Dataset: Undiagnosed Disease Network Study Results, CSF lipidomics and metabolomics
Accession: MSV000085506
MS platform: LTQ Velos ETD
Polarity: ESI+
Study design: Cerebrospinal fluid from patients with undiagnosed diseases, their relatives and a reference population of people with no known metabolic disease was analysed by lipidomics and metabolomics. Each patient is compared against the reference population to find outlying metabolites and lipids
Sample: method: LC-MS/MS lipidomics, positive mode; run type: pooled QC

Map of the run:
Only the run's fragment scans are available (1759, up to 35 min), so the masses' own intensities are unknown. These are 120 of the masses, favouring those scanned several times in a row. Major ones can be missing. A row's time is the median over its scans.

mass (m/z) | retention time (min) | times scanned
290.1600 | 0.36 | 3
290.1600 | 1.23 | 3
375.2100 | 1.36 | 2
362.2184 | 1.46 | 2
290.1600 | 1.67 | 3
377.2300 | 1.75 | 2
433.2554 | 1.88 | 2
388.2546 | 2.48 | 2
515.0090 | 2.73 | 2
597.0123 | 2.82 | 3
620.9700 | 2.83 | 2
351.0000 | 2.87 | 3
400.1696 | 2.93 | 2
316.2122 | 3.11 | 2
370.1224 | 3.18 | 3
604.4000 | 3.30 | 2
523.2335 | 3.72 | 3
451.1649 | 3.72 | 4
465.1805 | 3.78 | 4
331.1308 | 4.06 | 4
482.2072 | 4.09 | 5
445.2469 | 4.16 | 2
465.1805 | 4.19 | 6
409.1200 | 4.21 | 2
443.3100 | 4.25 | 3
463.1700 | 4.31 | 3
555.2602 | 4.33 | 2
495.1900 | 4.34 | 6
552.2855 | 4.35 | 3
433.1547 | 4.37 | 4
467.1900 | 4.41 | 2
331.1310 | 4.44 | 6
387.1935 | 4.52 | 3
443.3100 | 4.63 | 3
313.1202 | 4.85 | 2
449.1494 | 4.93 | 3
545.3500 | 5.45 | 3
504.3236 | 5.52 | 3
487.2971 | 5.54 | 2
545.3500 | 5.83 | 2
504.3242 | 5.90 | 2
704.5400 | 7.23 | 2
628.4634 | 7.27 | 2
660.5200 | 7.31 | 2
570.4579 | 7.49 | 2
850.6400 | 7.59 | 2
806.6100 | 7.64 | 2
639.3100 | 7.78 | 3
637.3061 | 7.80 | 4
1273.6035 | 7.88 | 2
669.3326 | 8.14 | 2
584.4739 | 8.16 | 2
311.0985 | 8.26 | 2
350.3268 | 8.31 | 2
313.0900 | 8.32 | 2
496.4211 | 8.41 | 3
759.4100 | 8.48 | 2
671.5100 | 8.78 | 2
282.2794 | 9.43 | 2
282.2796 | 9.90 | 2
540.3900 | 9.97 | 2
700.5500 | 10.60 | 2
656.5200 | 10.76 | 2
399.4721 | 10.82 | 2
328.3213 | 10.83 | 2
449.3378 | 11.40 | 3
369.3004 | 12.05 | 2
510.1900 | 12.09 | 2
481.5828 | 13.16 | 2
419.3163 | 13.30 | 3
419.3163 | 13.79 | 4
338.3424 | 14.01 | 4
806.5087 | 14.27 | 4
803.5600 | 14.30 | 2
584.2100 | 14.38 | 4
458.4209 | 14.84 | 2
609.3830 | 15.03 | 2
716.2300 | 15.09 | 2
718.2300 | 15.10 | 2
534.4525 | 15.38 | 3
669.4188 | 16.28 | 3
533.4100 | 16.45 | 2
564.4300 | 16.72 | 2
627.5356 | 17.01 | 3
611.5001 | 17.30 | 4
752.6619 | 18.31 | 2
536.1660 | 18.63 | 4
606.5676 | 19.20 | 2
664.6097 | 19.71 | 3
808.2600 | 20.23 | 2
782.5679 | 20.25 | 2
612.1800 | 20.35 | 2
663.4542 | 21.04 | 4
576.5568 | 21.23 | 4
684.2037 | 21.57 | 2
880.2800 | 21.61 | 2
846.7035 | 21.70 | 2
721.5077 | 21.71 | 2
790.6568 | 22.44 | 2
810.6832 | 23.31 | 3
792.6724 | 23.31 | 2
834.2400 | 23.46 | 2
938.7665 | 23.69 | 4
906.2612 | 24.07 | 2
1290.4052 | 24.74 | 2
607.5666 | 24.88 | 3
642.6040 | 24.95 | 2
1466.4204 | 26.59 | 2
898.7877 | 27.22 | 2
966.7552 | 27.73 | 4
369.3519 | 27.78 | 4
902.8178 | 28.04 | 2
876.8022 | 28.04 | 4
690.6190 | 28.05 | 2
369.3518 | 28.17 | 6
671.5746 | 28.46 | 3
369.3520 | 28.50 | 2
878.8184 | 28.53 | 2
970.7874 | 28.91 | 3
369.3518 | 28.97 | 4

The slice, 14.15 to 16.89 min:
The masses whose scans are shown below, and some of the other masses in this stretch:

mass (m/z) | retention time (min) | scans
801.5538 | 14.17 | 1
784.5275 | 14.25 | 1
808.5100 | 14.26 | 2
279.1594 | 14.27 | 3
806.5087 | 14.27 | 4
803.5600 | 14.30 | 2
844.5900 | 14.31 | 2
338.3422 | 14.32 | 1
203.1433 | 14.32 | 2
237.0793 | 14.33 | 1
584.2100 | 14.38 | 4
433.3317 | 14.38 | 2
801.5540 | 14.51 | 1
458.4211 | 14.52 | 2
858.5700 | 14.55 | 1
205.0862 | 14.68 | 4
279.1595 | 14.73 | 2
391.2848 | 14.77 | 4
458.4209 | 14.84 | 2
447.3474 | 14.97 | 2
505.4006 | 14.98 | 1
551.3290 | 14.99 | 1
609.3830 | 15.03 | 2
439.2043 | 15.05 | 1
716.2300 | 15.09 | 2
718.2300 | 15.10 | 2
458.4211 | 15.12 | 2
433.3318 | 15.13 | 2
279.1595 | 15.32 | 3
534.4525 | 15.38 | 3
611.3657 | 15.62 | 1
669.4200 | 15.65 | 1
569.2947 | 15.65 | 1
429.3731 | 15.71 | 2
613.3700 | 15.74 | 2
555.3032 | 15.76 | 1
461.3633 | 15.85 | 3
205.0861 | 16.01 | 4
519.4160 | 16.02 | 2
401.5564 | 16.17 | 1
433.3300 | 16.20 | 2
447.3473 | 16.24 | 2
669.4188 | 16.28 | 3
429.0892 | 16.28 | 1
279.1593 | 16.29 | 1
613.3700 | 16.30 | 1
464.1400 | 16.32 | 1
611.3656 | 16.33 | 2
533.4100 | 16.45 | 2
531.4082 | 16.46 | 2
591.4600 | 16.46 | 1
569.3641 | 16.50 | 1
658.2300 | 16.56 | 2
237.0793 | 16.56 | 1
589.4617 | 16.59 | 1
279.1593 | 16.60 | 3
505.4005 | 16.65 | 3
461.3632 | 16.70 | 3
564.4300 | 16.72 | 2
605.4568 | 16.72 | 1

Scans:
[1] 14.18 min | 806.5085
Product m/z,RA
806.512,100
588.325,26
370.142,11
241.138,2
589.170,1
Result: Tentative composition C48H69N3NaO6+. A better scan would help confirm this.

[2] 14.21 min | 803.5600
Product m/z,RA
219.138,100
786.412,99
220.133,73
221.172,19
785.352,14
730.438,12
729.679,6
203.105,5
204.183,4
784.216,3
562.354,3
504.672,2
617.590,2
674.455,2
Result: Tentative composition C48H73N4O6+. What was isolated is the M+2 isotope of that ion.

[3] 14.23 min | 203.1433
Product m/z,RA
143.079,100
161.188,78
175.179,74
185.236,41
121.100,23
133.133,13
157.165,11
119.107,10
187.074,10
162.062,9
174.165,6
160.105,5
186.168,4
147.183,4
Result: Tentative composition C14H19O+. A better scan would help confirm this.

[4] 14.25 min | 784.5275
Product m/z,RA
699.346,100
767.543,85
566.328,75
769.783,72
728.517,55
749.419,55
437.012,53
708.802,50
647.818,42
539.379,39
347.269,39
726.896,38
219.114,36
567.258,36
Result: Tentative composition C48H70N3O6+. Another ion of the same compound would help confirm this.

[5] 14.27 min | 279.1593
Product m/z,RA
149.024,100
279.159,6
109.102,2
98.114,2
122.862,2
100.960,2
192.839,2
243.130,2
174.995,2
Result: Tentatively Dibutyl phthalate, CCCCOC(=O)c1ccccc1C(=O)OCCCC or a related isomer (C16H22O4, [M+H]+). Class: Benzene and substituted derivatives.
Assigned peaks: 149.024 C8H5O3+ | 279.159 precursor

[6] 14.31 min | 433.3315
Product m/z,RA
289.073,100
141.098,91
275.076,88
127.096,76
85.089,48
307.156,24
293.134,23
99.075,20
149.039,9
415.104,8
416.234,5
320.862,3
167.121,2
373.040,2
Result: Tentative composition C27H45O4+. A better scan would help confirm this. Some main peaks are unassigned, so the spectrum may be mixed.

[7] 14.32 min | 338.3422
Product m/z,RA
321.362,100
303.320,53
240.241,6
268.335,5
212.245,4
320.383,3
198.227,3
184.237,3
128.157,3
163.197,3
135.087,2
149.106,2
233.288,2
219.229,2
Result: Tentative composition C22H44NO+. A better scan would help confirm this.

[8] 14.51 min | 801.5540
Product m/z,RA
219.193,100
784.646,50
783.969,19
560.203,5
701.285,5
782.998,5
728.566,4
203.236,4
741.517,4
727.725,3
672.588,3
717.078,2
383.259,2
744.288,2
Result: Tentative composition C48H73N4O6+. A better scan would help confirm this.

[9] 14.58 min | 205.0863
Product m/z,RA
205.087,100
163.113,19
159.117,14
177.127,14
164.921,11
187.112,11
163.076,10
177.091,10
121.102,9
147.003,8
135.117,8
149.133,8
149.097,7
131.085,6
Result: Tentative composition C12H13O3+. A better scan would help confirm this.

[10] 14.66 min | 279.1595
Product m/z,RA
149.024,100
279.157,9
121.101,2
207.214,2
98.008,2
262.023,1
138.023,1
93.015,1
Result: Tentatively Dibutyl phthalate, CCCCOC(=O)c1ccccc1C(=O)OCCCC or a related isomer (C16H22O4, [M+H]+).
Assigned peaks: 149.024 C8H5O3+ | 279.157 precursor

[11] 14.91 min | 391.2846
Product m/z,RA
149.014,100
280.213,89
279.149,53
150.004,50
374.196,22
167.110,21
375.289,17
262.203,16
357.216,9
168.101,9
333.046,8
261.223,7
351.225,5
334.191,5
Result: Tentative composition C24H39O4+. A better scan would help confirm this. Some main peaks are unassigned, so the spectrum may be mixed.

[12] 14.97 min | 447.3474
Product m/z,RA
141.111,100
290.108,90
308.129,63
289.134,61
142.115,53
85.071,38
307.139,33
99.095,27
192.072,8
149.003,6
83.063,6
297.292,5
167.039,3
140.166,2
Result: Tentative composition C28H47O4+. A better scan would help confirm this. Some main peaks are unassigned, so the spectrum may be mixed.

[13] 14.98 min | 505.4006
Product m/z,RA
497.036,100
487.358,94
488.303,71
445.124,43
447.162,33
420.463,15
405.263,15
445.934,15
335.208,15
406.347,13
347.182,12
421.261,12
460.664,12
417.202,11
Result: Tentative composition C30H53N2O4+. A better scan would help confirm this. Some main peaks are unassigned, so the spectrum may be mixed.

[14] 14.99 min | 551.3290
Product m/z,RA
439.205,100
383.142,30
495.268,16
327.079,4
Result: [M+H]+ of C34H47O4P; best candidate, uncertain: bis(2,4-ditert-butylphenyl) phenyl phosphate, CC(C)(C)c1ccc(OP(=O)(Oc2ccccc2)Oc2ccc(C(C)(C)C)cc2C(C)(C)C)c(C(C)(C)C)c1.
Chance of each structure for C34H47O4P [M+H]+: bis(2,4-ditert-butylphenyl) phenyl phosphate, CC(C)(C)c1ccc(OP(=O)(Oc2ccccc2)Oc2ccc(C(C)(C)C)cc2C(C)(C)C)c(C(C)(C)C)c1: 55% | other: 45%
Assigned peaks: 383.142 C22H24O4P+ | 439.205 C26H32O4P+ | 495.268 C30H40O4P+ loss of C4H8

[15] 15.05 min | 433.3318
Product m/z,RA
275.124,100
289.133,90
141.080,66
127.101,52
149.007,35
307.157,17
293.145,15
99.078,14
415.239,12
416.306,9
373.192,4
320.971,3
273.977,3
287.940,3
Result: Tentative composition C27H45O4+. A better scan would help confirm this. Some main peaks are unassigned, so the spectrum may be mixed.

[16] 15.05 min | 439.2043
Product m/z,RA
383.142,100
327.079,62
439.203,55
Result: Likely formula C26H31O4P ([M+H]+, ion C26H32O4P+).
Assigned peaks: 327.079 C18H16O4P+ | 383.142 C22H24O4P+ loss of C4H8 | 439.203 precursor

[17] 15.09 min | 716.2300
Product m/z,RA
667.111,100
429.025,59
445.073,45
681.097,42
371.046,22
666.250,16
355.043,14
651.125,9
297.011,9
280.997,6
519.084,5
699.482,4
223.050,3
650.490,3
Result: Likely siloxane background ion. A better scan would help confirm this.

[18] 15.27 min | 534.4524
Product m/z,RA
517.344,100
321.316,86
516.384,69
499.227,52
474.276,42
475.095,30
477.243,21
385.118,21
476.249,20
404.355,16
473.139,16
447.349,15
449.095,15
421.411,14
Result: Tentative composition C33H60NO4+. Some main peaks are unassigned, so the spectrum may be mixed.

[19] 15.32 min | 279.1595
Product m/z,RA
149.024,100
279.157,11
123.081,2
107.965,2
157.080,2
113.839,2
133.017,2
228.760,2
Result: Tentatively Dibutyl phthalate, CCCCOC(=O)c1ccccc1C(=O)OCCCC or a related isomer (C16H22O4, [M+H]+). Class: Benzene and substituted derivatives.
Assigned peaks: 149.024 C8H5O3+ | 279.157 precursor

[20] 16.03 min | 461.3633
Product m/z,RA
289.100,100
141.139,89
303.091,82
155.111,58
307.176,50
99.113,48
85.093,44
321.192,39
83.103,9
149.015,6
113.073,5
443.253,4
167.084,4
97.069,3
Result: The ion is C29H49O4+. A better scan would help confirm this. Some main peaks are unassigned, so the spectrum may be mixed.

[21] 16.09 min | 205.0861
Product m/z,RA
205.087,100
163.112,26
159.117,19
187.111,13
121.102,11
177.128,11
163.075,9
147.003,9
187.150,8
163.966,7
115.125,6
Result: Tentative composition C12H13O3+. A better scan would help confirm this.

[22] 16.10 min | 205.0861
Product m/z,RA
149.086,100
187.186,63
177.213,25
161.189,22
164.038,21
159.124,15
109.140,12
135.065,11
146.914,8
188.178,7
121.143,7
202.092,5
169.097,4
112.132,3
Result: Tentative composition C12H13O3+. A better scan would help confirm this. Some main peaks are unassigned, so the spectrum may be mixed.

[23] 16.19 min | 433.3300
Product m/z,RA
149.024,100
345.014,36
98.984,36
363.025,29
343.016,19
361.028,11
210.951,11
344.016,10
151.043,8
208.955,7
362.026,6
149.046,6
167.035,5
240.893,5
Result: Tentative composition C27H45O4+. A better scan would help confirm this.

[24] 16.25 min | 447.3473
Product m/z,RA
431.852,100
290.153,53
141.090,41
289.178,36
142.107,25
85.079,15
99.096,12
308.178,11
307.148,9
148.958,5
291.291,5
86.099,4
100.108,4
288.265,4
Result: Tentative composition C28H47O4+. A better scan would help confirm this. Some main peaks are unassigned, so the spectrum may be mixed.

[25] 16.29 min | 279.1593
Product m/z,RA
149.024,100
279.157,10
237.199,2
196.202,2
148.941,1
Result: Likely formula C16H22O4 ([M+H]+, ion C16H23O4+). Class: Benzene and substituted derivatives.
Assigned peaks: 149.024 C8H5O3+ | 279.157 precursor

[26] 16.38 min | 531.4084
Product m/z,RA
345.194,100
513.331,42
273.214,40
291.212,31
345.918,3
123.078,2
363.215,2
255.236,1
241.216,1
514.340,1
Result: The ion is C30H59O5S+. A better scan would help confirm this. Some main peaks are unassigned, so the spectrum may be mixed.

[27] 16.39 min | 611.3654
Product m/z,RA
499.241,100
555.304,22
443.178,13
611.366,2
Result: Tentative composition C40H52O3P+.
Chance of each structure for C40H51O3P [M+H]+: CC(C)(C)c1ccc(OP(Oc2ccc(-c3ccccc3)cc2)Oc2ccc(C(C)(C)C)cc2C(C)(C)C)c(C(C)(C)C)c1 (in silico): 10% | other: 90%
Assigned peaks: 443.178 C28H28O3P+ | 499.241 C32H36O3P+ | 555.304 C36H44O3P+ loss of C4H8 | 611.366 precursor

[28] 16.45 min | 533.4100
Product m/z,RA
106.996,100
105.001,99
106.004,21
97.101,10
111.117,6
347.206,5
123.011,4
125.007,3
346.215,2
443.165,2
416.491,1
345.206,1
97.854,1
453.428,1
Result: Fragments with one fitting formula: 111.117 C8H15+, 97.101 C7H13+. No formula scored well. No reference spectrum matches.

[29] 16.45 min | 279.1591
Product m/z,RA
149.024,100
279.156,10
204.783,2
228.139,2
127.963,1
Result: Likely formula C16H22O4 ([M+H]+, ion C16H23O4+). Class: Benzene and substituted derivatives.
Chance of each structure for C16H22O4 [M+H]+: Dibutyl phthalate, CCCCOC(=O)c1ccccc1C(=O)OCCCC: 30% | Octyl hydrogen phthalate, CCCCCCCCOC(=O)c1ccccc1C(=O)O: 6% | Diisobutyl phthalate, CC(C)COC(=O)c1ccccc1C(=O)OCC(C)C: 6% | other: 58%
Assigned peaks: 149.024 C8H5O3+ | 279.156 precursor

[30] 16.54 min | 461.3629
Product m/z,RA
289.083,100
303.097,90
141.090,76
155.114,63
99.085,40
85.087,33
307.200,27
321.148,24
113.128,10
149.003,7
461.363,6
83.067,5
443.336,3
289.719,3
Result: The ion is C29H49O4+. A better scan would help confirm this. Some main peaks are unassigned, so the spectrum may be mixed.

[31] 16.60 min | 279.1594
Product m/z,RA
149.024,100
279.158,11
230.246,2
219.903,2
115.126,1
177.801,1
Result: Likely formula C16H22O4 ([M+H]+, ion C16H23O4+). Class: Benzene and substituted derivatives.
Assigned peaks: 149.024 C8H5O3+ | 279.158 precursor

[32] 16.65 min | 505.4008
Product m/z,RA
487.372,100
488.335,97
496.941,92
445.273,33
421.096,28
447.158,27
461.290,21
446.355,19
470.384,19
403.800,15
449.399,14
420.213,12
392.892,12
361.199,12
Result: Tentative composition C30H53N2O4+. A better scan would help confirm this. Some main peaks are unassigned, so the spectrum may be mixed.

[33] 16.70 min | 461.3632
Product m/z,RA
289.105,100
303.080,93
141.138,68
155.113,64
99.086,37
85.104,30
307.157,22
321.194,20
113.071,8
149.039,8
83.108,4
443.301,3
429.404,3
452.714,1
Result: The ion is C29H49O4+. A better scan would help confirm this. Some main peaks are unassigned, so the spectrum may be mixed.

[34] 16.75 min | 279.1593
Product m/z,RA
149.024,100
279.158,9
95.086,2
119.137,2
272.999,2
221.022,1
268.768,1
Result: Tentatively Dibutyl phthalate, CCCCOC(=O)c1ccccc1C(=O)OCCCC or a related isomer (C16H22O4, [M+H]+).
Assigned peaks: 149.024 C8H5O3+ | 279.158 precursor

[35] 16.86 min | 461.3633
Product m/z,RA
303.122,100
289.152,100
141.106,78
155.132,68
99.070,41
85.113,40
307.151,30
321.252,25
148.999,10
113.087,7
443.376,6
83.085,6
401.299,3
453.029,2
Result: The ion is C29H49O4+. A better scan would help confirm this. Some main peaks are unassigned, so the spectrum may be mixed.

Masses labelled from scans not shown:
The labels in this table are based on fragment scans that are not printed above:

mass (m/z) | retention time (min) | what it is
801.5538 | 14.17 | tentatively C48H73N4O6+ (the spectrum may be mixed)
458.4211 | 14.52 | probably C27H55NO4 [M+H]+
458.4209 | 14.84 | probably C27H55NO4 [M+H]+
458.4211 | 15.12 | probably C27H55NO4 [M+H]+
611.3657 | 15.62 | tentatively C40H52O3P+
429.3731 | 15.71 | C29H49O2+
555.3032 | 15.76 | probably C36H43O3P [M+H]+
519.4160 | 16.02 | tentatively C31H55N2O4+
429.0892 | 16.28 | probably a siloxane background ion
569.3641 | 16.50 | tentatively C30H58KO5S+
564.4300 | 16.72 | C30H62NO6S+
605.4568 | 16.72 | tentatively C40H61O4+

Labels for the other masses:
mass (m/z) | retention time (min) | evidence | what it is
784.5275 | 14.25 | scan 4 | tentatively C48H70N3O6+
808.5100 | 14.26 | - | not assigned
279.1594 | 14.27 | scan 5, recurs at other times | tentatively Dibutyl phthalate or an isomer, C16H22O4 [M+H]+, usually a lab contaminant (perhaps background, or a peak's tail)
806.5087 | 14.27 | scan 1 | tentatively C48H69N3NaO6+
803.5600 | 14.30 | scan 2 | perhaps an isotope peak of C48H73N4O6+
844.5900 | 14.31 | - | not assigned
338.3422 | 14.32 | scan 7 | tentatively C22H44NO+
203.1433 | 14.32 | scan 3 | tentatively C14H19O+
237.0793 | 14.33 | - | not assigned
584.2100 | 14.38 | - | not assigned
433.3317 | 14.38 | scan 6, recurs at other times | tentatively C27H45O4+ (the spectrum may be mixed) (perhaps background, or a peak's tail)
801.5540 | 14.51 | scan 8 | tentatively C48H73N4O6+
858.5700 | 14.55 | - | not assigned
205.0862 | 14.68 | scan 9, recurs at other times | tentatively C12H13O3+ (perhaps background, or a peak's tail)
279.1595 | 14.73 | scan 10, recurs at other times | tentatively Dibutyl phthalate or an isomer, C16H22O4 [M+H]+, usually a lab contaminant (perhaps background, or a peak's tail)
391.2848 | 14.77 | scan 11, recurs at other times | tentatively C24H39O4+ (the spectrum may be mixed) (perhaps background, or a peak's tail)
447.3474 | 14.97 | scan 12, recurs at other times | tentatively C28H47O4+ (the spectrum may be mixed) (perhaps background, or a peak's tail)
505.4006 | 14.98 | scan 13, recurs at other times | tentatively C30H53N2O4+ (the spectrum may be mixed) (perhaps background, or a peak's tail)
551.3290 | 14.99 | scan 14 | tentatively bis(2,4-ditert-butylphenyl) phenyl phosphate, C34H47O4P [M+H]+, usually a lab contaminant
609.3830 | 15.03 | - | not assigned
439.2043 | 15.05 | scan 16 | probably C26H31O4P [M+H]+
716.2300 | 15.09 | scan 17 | probably a siloxane background ion
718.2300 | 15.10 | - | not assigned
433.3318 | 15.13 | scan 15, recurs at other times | tentatively C27H45O4+ (the spectrum may be mixed) (perhaps background, or a peak's tail)
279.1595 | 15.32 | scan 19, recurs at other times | tentatively Dibutyl phthalate or an isomer, C16H22O4 [M+H]+, usually a lab contaminant (perhaps background, or a peak's tail)
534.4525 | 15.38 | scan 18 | tentatively C33H60NO4+ (the spectrum may be mixed)
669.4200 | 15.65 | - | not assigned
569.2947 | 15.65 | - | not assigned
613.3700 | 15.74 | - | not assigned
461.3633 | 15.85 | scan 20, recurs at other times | probably C29H49O4+ (the spectrum may be mixed) (perhaps background, or a peak's tail)
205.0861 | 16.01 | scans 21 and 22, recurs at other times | tentatively C12H13O3+ (perhaps background, or a peak's tail)
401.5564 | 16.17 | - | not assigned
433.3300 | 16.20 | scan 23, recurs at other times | tentatively C27H45O4+ (perhaps background, or a peak's tail)
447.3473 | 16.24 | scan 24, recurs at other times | tentatively C28H47O4+ (the spectrum may be mixed) (perhaps background, or a peak's tail)
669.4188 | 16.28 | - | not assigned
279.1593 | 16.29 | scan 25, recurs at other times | probably C16H22O4 [M+H]+ (perhaps background, or a peak's tail)
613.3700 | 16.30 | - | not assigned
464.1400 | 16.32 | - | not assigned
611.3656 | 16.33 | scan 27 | tentatively C40H52O3P+
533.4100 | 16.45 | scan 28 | not assigned
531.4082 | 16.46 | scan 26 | probably C30H59O5S+ (the spectrum may be mixed)
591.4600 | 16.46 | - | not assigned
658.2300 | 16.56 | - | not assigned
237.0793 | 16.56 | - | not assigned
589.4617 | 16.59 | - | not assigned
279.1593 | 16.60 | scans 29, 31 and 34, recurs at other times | tentatively Dibutyl phthalate or an isomer, C16H22O4 [M+H]+, usually a lab contaminant (perhaps background, or a peak's tail)
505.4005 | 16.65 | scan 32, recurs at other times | tentatively C30H53N2O4+ (the spectrum may be mixed) (perhaps background, or a peak's tail)
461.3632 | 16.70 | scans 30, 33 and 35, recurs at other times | probably C29H49O4+ (the spectrum may be mixed) (perhaps background, or a peak's tail)